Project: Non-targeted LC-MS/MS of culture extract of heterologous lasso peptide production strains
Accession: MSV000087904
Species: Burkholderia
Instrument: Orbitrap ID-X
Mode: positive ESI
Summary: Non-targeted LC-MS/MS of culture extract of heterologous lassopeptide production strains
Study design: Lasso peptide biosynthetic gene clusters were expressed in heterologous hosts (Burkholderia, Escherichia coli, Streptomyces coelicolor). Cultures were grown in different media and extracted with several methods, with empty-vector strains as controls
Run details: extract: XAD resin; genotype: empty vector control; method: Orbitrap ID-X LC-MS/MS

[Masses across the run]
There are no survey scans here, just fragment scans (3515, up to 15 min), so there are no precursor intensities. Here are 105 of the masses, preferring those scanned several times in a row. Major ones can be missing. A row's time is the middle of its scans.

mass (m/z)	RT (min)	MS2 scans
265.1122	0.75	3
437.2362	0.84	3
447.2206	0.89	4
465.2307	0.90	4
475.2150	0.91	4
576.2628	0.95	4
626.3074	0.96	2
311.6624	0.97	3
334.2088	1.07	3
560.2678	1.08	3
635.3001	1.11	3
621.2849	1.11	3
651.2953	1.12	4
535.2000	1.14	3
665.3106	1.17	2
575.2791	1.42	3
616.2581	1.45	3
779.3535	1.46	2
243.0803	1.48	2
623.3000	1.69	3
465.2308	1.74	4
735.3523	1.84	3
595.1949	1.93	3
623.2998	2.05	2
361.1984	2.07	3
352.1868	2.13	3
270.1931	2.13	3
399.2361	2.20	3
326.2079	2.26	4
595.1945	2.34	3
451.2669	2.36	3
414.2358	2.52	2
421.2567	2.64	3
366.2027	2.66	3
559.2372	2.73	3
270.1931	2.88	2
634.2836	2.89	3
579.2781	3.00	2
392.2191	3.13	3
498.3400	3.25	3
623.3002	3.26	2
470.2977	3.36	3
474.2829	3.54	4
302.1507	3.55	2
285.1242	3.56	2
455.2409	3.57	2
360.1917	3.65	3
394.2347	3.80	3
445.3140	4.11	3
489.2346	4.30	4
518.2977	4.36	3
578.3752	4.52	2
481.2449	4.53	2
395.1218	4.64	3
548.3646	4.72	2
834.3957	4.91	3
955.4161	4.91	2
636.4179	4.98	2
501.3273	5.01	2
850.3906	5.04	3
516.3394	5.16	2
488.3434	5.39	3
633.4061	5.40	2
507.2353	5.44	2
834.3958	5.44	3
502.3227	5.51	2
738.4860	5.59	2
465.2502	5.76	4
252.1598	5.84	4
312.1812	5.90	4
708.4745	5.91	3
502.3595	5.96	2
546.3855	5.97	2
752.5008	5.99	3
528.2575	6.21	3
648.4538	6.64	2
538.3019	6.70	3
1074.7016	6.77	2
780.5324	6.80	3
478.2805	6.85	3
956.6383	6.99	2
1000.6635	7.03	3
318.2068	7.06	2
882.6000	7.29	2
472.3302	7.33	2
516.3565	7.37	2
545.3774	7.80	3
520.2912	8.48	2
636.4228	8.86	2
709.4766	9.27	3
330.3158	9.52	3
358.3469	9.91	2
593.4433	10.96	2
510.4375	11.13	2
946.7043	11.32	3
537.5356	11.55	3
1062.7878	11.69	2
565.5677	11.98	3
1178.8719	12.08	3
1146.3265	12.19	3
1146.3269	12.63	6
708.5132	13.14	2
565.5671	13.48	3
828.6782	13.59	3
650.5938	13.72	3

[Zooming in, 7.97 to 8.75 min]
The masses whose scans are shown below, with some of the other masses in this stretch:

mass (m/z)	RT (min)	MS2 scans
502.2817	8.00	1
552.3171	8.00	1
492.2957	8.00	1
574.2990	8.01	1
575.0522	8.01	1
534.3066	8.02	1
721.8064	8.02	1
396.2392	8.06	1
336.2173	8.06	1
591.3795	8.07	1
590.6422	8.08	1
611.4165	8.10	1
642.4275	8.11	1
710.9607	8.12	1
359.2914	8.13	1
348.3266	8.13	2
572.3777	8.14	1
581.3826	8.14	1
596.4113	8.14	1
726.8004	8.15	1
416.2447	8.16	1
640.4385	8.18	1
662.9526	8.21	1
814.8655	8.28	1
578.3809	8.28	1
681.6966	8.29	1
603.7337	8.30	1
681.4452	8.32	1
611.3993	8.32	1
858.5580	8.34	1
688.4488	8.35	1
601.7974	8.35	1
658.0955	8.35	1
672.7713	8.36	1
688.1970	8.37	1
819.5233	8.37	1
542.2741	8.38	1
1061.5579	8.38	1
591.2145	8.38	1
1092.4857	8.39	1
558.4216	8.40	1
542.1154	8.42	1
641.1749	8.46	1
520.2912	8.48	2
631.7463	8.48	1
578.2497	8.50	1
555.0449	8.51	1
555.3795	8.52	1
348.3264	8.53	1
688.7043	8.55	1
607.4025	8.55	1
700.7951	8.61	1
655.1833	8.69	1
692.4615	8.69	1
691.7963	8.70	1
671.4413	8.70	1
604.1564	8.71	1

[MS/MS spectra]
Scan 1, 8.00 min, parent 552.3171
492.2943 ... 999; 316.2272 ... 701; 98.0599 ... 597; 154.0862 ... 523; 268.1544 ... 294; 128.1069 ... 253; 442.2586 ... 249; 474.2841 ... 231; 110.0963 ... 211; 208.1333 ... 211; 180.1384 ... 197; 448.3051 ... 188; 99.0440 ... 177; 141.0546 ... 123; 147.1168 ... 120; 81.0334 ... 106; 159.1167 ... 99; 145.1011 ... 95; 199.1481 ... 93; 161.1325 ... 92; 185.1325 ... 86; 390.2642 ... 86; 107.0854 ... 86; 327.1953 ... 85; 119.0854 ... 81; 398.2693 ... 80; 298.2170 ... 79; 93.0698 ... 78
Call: [M+H]+ of C29H45NO9; a weak lead is COC(=O)CC1CC(C)(O)C(O)C(C=CC(C)=CCC2OC(C)C(NC(=O)C=CC(C)OC(C)=O)CC2C)O1 or something close to it. Confidence 0.51.
Assigned peaks: 81.0334 C5H5O+; 93.0698 C7H9+; 98.0599 C5H8NO+; 99.0440 C5H7O2+; 107.0854 C8H11+; 110.0963 C7H12N+; 119.0854 C9H11+; 128.1069 C7H14NO+; 141.0546 C7H9O3+; 145.1011 C11H13+; 147.1168 C11H15+; 154.0862 C8H12NO2+; 159.1167 C12H15+; 161.1325 C12H17+; 180.1384 C11H18NO+; 185.1325 C14H17+; 199.1481 C15H19+; 208.1333 C12H18NO2+; 268.1544 C14H22NO4+; 298.2170 C20H28NO+; 316.2272 C20H30NO2+; 327.1953 C21H27O3+; 390.2642 C23H36NO4+; 398.2693 C25H36NO3+; 442.2586 C26H36NO5+; 448.3051 C26H42NO5+; 474.2841 C27H40NO6+ loss of C2H6O3; 492.2943 C27H42NO7+ loss of C2H4O2

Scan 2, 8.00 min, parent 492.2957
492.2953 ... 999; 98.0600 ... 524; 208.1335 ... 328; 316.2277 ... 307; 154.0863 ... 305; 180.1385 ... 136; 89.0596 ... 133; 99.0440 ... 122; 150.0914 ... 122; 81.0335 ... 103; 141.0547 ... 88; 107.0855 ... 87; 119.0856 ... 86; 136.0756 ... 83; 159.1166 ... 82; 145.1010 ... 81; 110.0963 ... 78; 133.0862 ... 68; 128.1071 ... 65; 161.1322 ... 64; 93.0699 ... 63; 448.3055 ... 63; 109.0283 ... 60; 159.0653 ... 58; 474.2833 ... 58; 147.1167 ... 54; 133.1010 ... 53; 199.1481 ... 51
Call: Ion formula C27H42NO7+; adduct and structure open. Confidence 1.00.
Assigned peaks: 81.0335 C5H5O+; 93.0699 C7H9+; 98.0600 C5H8NO+; 99.0440 C5H7O2+; 107.0855 C8H11+; 109.0283 C6H5O2+; 110.0963 C7H12N+; 119.0856 C9H11+; 128.1071 C7H14NO+; 136.0756 C8H10NO+; 141.0547 C7H9O3+; 145.1010 C11H13+; 147.1167 C11H15+; 150.0914 C9H12NO+; 154.0863 C8H12NO2+; 159.0653 C7H11O4+; 159.1166 C12H15+; 161.1322 C12H17+; 180.1385 C11H18NO+; 199.1481 C15H19+; 208.1335 C12H18NO2+; 316.2277 C20H30NO2+; 448.3055 C26H42NO5+ loss of CO2; 492.2953 C27H42NO7+ precursor

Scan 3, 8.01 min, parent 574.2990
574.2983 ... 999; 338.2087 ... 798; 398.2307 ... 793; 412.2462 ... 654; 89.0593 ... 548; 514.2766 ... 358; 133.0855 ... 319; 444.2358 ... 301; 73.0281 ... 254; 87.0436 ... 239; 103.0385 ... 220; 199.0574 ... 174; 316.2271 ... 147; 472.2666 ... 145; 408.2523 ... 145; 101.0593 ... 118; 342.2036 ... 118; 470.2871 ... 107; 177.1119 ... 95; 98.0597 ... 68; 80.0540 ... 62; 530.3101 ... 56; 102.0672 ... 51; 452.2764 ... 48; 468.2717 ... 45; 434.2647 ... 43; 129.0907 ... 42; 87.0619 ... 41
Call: Comes out with scan 1, and together they fit one molecule, C29H45NO9, as [M+H]+ there and [M+Na]+ here. That would make the ion C29H45NNaO9+.
Assigned peaks: 73.0281 C3H5O2+; 87.0436 C4H7O2+; 89.0593 C4H9O2+; 98.0597 C5H8NO+; 101.0593 C5H9O2+; 103.0385 C4H7O3+; 129.0907 C7H13O2+; 177.1119 C8H17O4+; 199.0574 C7H12NaO5+; 316.2271 C20H30NO2+; 338.2087 C20H29NNaO2+; 342.2036 C19H29NNaO3+; 398.2307 C22H33NNaO4+; 412.2462 C23H35NNaO4+; 444.2358 C23H35NNaO6+; 452.2764 C26H39NNaO4+; 468.2717 C26H39NNaO5+; 470.2871 C26H41NNaO5+; 472.2666 C25H39NNaO6+; 514.2766 C27H41NNaO7+ loss of C2H4O2; 530.3101 C28H45NNaO7+ loss of CO2; 574.2983 C29H45NNaO9+ precursor

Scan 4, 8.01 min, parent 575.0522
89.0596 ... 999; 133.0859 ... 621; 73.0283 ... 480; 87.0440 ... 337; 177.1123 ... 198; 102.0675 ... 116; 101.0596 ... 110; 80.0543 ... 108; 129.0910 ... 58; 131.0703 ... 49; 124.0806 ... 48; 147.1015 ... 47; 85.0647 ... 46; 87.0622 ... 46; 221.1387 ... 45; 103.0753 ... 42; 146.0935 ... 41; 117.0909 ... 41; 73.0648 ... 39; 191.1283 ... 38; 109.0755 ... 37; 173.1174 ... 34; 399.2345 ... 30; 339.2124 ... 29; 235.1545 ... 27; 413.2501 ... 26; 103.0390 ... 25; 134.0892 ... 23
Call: The ion is best explained as C21H19O19+.
Assigned peaks: 73.0283 C3H5O2+; 85.0647 C5H9O+; 87.0440 C4H7O2+; 89.0596 C4H9O2+; 101.0596 C5H9O2+; 103.0753 C5H11O2+; 131.0703 C6H11O3+

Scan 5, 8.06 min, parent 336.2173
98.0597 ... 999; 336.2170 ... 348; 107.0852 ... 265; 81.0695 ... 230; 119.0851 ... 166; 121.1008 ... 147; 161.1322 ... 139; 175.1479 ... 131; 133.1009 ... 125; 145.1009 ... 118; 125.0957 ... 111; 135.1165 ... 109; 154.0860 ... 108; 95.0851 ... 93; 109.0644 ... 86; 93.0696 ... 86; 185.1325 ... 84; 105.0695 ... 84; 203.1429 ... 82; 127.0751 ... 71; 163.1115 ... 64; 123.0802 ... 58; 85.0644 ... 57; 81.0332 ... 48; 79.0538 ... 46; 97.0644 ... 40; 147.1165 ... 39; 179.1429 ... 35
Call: Ion formula C19H30NO4+; adduct and structure open. Confidence 0.98.
Assigned peaks: 79.0538 C6H7+; 81.0332 C5H5O+; 81.0695 C6H9+; 85.0644 C5H9O+; 93.0696 C7H9+; 95.0851 C7H11+; 98.0597 C5H8NO+; 105.0695 C8H9+; 107.0852 C8H11+; 109.0644 C7H9O+; 119.0851 C9H11+; 121.1008 C9H13+; 123.0802 C8H11O+; 125.0957 C8H13O+; 127.0751 C7H11O2+; 135.1165 C10H15+; 145.1009 C11H13+; 154.0860 C8H12NO2+; 161.1322 C12H17+; 163.1115 C11H15O+; 175.1479 C13H19+; 185.1325 C14H17+; 203.1429 C14H19O+; 336.2170 C19H30NO4+ precursor

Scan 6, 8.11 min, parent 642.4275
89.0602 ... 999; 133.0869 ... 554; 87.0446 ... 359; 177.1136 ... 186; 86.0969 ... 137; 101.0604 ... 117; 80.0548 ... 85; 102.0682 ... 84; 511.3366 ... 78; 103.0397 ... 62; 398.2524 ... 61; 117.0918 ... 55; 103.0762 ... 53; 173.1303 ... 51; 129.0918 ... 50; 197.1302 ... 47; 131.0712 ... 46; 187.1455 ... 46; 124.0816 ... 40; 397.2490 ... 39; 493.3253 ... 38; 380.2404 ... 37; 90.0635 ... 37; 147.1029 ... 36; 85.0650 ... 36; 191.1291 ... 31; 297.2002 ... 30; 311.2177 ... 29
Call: Likely formula C31H56N6O8 ([M+H]+, ion C31H57N6O8+). The selected precursor is its M+1 isotope peak. Confidence 0.93.

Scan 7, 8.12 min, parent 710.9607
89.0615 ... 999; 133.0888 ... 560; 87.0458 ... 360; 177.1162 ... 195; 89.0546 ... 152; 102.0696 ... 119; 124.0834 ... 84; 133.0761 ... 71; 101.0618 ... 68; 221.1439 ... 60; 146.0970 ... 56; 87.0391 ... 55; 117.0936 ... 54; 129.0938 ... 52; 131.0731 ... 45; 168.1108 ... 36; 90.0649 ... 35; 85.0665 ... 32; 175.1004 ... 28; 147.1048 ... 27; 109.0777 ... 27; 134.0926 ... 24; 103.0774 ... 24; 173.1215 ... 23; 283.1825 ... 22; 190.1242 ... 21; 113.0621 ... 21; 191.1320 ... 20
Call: Low-mass fragments fit 146.0970 C10H12N+. Formula: undetermined. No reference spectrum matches.

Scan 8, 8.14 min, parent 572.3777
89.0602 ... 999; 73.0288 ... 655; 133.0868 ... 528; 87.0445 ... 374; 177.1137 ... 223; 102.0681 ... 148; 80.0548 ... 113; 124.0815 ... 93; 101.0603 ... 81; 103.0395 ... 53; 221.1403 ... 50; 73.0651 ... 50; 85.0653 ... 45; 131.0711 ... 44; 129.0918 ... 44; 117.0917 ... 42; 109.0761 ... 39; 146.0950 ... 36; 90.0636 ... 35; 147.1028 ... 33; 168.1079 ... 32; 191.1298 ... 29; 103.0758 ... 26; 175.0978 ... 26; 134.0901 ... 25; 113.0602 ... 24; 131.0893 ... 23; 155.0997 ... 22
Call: Low-mass fragments fit 103.0395 C4H7O3+, 101.0603 C5H9O2+, 89.0602 C4H9O2+, 87.0445 C4H7O2+, 73.0288 C3H5O2+. Formula: undetermined. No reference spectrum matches.

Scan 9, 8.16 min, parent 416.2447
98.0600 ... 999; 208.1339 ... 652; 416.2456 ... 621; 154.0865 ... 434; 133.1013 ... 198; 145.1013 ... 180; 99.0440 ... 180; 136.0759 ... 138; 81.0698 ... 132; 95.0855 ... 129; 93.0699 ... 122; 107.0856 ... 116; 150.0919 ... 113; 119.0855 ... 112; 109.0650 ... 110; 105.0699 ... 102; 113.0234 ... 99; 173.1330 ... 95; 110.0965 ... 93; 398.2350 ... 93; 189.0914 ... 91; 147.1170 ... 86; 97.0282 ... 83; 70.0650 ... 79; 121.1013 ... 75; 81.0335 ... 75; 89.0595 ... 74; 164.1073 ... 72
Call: Best ion formula, uncertain: C24H34NO5+. Confidence 0.80.
Assigned peaks: 70.0650 C4H8N+; 81.0335 C5H5O+; 81.0698 C6H9+; 93.0699 C7H9+; 95.0855 C7H11+; 97.0282 C5H5O2+; 98.0600 C5H8NO+; 99.0440 C5H7O2+; 105.0699 C8H9+; 107.0856 C8H11+; 109.0650 C7H9O+; 110.0965 C7H12N+; 113.0234 C5H5O3+; 119.0855 C9H11+; 121.1013 C9H13+; 136.0759 C8H10NO+; 145.1013 C11H13+; 147.1170 C11H15+; 150.0919 C9H12NO+; 154.0865 C8H12NO2+; 164.1073 C10H14NO+; 173.1330 C13H17+; 189.0914 C12H13O2+; 208.1339 C12H18NO2+; 416.2456 C24H34NO5+ precursor

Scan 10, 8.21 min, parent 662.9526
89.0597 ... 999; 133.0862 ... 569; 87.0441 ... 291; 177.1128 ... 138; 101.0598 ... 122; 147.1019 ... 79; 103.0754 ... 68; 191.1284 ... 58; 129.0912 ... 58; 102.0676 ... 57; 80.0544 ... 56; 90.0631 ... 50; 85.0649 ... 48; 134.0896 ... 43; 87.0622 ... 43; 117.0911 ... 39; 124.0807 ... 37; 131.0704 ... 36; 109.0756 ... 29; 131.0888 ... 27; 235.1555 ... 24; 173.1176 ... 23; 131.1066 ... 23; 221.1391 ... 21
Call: Low-mass fragments fit 147.1019 C7H15O3+, 129.0912 C7H13O2+, 103.0754 C5H11O2+, 101.0598 C5H9O2+, 89.0597 C4H9O2+, 87.0441 C4H7O2+. Formula: undetermined. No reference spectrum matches.

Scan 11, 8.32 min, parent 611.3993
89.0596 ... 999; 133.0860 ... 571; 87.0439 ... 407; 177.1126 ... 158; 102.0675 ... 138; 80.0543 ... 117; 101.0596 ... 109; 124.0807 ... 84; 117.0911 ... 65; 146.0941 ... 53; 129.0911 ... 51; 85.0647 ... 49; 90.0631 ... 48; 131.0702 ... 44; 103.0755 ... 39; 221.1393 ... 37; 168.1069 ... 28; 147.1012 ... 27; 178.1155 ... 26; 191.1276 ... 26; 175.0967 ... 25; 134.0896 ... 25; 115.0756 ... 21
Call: Low-mass fragments fit 129.0911 C7H13O2+, 117.0911 C6H13O2+, 101.0596 C5H9O2+, 89.0596 C4H9O2+, 87.0439 C4H7O2+. Formula: undetermined. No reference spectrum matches.

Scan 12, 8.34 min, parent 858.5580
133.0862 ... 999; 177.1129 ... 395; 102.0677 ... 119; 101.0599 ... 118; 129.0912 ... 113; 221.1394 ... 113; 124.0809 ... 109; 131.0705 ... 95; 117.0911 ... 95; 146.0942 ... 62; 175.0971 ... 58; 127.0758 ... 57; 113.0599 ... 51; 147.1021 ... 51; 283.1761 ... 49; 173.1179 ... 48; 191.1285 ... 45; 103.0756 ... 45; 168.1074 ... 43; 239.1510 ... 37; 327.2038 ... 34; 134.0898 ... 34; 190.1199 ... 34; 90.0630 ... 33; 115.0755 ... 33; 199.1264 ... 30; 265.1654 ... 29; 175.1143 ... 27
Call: Low-mass fragments fit 147.1021 C7H15O3+, 131.0705 C6H11O3+, 129.0912 C7H13O2+, 127.0758 C7H11O2+, 117.0911 C6H13O2+, 113.0599 C6H9O2+, 101.0599 C5H9O2+. Formula: undetermined. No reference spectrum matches.

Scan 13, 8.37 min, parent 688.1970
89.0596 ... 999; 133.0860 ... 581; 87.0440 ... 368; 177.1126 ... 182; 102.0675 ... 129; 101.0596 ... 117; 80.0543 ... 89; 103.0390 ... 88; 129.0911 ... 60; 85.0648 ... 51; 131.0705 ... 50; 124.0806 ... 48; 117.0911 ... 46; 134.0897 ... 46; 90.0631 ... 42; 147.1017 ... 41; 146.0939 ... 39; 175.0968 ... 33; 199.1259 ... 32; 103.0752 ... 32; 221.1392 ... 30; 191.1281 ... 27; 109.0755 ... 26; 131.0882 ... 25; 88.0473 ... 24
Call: Low-mass fragments fit 129.0911 C7H13O2+, 103.0390 C4H7O3+, 101.0596 C5H9O2+, 89.0596 C4H9O2+, 87.0440 C4H7O2+, 85.0648 C5H9O+. Formula: undetermined. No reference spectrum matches.

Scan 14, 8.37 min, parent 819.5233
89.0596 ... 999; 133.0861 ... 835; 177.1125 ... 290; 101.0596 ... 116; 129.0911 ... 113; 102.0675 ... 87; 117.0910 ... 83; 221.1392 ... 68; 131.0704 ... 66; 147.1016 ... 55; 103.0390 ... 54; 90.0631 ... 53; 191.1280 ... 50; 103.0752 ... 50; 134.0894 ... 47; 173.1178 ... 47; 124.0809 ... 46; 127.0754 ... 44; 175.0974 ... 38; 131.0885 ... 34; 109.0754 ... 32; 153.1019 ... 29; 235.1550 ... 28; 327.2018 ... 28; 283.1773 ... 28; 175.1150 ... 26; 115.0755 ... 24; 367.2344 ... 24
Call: Low-mass fragments fit 147.1016 C7H15O3+, 131.0704 C6H11O3+, 129.0911 C7H13O2+, 117.0910 C6H13O2+, 103.0390 C4H7O3+, 101.0596 C5H9O2+, 89.0596 C4H9O2+. Formula: undetermined. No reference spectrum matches.

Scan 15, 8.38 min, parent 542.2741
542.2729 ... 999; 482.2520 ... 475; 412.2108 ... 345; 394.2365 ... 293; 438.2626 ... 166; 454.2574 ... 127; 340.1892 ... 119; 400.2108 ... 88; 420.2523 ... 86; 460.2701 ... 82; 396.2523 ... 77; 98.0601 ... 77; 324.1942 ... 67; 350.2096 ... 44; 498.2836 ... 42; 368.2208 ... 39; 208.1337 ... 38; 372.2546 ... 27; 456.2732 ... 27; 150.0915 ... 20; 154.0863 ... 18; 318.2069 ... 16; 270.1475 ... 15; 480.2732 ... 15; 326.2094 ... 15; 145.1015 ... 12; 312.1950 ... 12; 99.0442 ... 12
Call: [M+Na]+ of C28H41NO8; a weak lead is Thailanstatin D, CC(=O)OC(C)C=CC(=O)NC1CC(C)C(CC=C(C)C=CC2CC3(CO3)CC(CC(=O)O)O2)OC1C or something close to it. Confidence 0.51.
Assigned peaks: 98.0601 C5H8NO+; 150.0915 C9H12NO+; 208.1337 C12H18NO2+; 324.1942 C19H27NNaO2+; 340.1892 C19H27NNaO3+; 350.2096 C21H29NNaO2+; 368.2208 C21H31NNaO3+; 372.2546 C23H34NO3+; 456.2732 C25H39NNaO5+ loss of C3H2O3; 460.2701 C26H38NO6+ loss of C2H3NaO2; 482.2520 C26H37NNaO6+ loss of C2H4O2; 498.2836 C27H41NNaO6+ loss of CO2; 542.2729 C28H41NNaO8+ precursor
Possible structures for C28H41NO8 [M+Na]+ (probability): Thailanstatin D, CC(=O)OC(C)C=CC(=O)NC1CC(C)C(CC=C(C)C=CC2CC3(CO3)CC(CC(=O)O)O2)OC1C: 0.28; Spliceostatin D, C=C1CC(CC(=O)O)OC(C=CC(C)=CCC2OC(C)C(NC(=O)C=CC(C)OC(C)=O)CC2C)C1O: 0.07; C=C1OC12CC(C)(O)OC(C=CC(C)=CCC1OC(C)C(NC(=O)C=CC(C)OC(C)=O)CC1C)C2O: 0.05; not listed: 0.60

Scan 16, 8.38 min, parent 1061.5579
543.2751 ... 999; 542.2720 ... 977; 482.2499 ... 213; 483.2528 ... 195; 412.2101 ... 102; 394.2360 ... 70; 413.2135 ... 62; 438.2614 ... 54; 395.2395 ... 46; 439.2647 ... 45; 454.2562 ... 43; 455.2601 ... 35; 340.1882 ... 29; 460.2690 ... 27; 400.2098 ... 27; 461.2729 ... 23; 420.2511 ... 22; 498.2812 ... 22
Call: Comes out with scan 15, and together they fit one molecule, C28H41NO8, as [M+Na]+ there and [2M+Na]+ here. The ion is then C56H82N2NaO16+.

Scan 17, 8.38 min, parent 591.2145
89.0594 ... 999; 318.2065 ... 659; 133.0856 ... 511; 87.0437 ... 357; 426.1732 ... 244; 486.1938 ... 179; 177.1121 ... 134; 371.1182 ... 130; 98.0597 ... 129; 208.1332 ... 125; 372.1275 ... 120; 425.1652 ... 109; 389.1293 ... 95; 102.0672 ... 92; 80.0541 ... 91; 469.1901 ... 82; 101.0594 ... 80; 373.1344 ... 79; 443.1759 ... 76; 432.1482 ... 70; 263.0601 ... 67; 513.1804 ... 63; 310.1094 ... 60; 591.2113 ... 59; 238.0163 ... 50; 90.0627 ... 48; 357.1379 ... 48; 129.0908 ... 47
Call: Low-mass fragments fit 101.0594 C5H9O2+, 98.0597 C5H8NO+, 89.0594 C4H9O2+, 87.0437 C4H7O2+. Formula: undetermined. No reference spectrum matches.

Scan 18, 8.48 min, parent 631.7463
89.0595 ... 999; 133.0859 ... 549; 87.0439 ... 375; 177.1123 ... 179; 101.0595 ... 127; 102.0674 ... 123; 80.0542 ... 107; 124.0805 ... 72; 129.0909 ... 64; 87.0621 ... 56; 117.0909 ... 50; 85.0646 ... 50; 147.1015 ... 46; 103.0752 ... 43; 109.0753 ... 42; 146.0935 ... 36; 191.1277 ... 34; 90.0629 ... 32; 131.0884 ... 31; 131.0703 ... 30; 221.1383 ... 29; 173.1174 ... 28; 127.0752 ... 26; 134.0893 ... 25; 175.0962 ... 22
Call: Low-mass fragments fit 129.0909 C7H13O2+, 117.0909 C6H13O2+, 101.0595 C5H9O2+, 89.0595 C4H9O2+, 87.0439 C4H7O2+, 85.0646 C5H9O+. Formula: undetermined. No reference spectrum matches.

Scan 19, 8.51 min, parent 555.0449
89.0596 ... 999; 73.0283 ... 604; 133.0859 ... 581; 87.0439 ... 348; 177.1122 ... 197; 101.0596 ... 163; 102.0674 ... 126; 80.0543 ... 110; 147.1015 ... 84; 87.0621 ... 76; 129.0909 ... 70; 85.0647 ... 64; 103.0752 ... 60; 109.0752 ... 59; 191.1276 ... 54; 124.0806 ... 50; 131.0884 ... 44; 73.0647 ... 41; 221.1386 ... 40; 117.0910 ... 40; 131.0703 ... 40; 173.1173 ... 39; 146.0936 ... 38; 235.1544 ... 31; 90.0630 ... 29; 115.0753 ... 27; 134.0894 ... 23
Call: Precursor ion composition C22H19O15S+; no structure assigned.
Assigned peaks: 73.0283 C3H5O2+; 73.0647 C4H9O+; 85.0647 C5H9O+; 87.0439 C4H7O2+; 89.0596 C4H9O2+; 101.0596 C5H9O2+

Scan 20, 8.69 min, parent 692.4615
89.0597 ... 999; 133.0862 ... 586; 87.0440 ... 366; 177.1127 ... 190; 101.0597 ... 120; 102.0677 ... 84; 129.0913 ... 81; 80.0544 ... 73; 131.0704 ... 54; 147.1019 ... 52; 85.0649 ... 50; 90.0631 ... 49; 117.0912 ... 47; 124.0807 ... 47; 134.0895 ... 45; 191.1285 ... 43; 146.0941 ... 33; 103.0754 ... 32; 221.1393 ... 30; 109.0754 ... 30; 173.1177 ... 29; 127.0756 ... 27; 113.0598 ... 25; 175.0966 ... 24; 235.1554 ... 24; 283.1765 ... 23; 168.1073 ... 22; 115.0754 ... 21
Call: Low-mass fragments fit 147.1019 C7H15O3+, 131.0704 C6H11O3+, 129.0913 C7H13O2+, 101.0597 C5H9O2+, 89.0597 C4H9O2+, 87.0440 C4H7O2+, 85.0649 C5H9O+. Ranked ion formulas (unconfirmed): C35H66NO12+ 0.14. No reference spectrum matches. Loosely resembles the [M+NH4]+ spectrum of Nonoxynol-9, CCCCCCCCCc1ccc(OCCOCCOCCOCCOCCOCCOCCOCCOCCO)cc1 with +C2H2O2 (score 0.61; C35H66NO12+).

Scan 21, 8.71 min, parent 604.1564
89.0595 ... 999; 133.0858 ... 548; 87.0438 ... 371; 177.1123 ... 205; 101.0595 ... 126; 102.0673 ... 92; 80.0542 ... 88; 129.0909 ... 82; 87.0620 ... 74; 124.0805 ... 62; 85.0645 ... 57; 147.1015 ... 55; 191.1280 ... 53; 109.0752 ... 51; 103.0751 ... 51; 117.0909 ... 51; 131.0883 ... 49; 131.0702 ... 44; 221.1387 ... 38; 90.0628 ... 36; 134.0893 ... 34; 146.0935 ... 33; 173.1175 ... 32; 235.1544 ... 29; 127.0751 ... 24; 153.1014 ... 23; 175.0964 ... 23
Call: Low-mass fragments fit 147.1015 C7H15O3+, 129.0909 C7H13O2+, 117.0909 C6H13O2+, 103.0751 C5H11O2+, 101.0595 C5H9O2+, 89.0595 C4H9O2+, 87.0438 C4H7O2+, 85.0645 C5H9O+. Ranked ion formulas (unconfirmed): C17H34NO22+ 0.08. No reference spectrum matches.

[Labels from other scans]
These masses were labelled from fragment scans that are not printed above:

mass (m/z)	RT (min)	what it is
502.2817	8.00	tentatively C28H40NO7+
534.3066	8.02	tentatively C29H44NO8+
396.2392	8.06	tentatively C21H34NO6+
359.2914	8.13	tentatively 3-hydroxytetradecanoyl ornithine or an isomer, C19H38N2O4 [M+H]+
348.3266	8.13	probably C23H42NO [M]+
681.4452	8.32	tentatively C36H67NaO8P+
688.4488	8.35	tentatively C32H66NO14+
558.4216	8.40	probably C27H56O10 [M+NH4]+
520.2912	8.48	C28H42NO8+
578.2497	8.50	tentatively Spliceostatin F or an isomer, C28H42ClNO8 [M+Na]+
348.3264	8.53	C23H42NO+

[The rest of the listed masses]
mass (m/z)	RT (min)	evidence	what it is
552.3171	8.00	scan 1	tentatively COC(=O)CC1CC(C)(O)C(O)C(C=CC(C)=CCC2OC(C)C(NC(=O)C=CC(C)OC(C)=O)CC2C)O1 or an isomer, C29H45NO9 [M+H]+
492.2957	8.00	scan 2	C27H42NO7+
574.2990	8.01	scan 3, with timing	probably [M+Na]+ of the molecule that gives 552.3171 (C29H45NO9)
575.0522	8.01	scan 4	C21H19O19+
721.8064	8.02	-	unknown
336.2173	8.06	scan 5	C19H30NO4+
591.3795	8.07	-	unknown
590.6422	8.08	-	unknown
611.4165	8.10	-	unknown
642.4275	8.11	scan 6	perhaps an isotope peak of C31H57N6O8+
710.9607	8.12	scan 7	unknown
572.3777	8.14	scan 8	unknown
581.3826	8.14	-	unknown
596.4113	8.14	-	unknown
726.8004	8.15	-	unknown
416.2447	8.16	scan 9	tentatively C24H34NO5+
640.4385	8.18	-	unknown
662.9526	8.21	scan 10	unknown
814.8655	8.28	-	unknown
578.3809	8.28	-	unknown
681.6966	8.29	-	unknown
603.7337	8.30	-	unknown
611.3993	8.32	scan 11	unknown
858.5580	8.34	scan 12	unknown
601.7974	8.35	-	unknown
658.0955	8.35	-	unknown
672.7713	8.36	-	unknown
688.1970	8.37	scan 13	unknown
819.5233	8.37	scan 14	unknown
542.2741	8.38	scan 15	tentatively Thailanstatin D or an isomer, C28H41NO8 [M+Na]+
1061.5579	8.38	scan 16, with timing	probably [2M+Na]+ of the molecule that gives 542.2741 (tentatively Thailanstatin D or an isomer)
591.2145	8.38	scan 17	unknown
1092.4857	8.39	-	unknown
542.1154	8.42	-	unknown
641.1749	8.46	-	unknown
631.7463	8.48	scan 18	unknown
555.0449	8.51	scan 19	C22H19O15S+
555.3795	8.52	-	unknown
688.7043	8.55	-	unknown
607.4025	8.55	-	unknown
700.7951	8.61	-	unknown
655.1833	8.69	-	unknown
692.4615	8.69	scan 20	unknown
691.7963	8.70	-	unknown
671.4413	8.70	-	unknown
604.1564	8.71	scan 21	unknown

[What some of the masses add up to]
- At 8.00 min, 2 masses probably come from one molecule, tentatively COC(=O)CC1CC(C)(O)C(O)C(C=CC(C)=CCC2OC(C)C(NC(=O)C=CC(C)OC(C)=O)CC2C)O1 or an isomer (C29H45NO9): 552.3171 [M+H]+ and 574.2990 [M+Na]+.
- At 8.38 min, 2 masses probably come from one molecule, tentatively Thailanstatin D or an isomer (C28H41NO8): 542.2741 [M+Na]+ and 1061.5579 [2M+Na]+.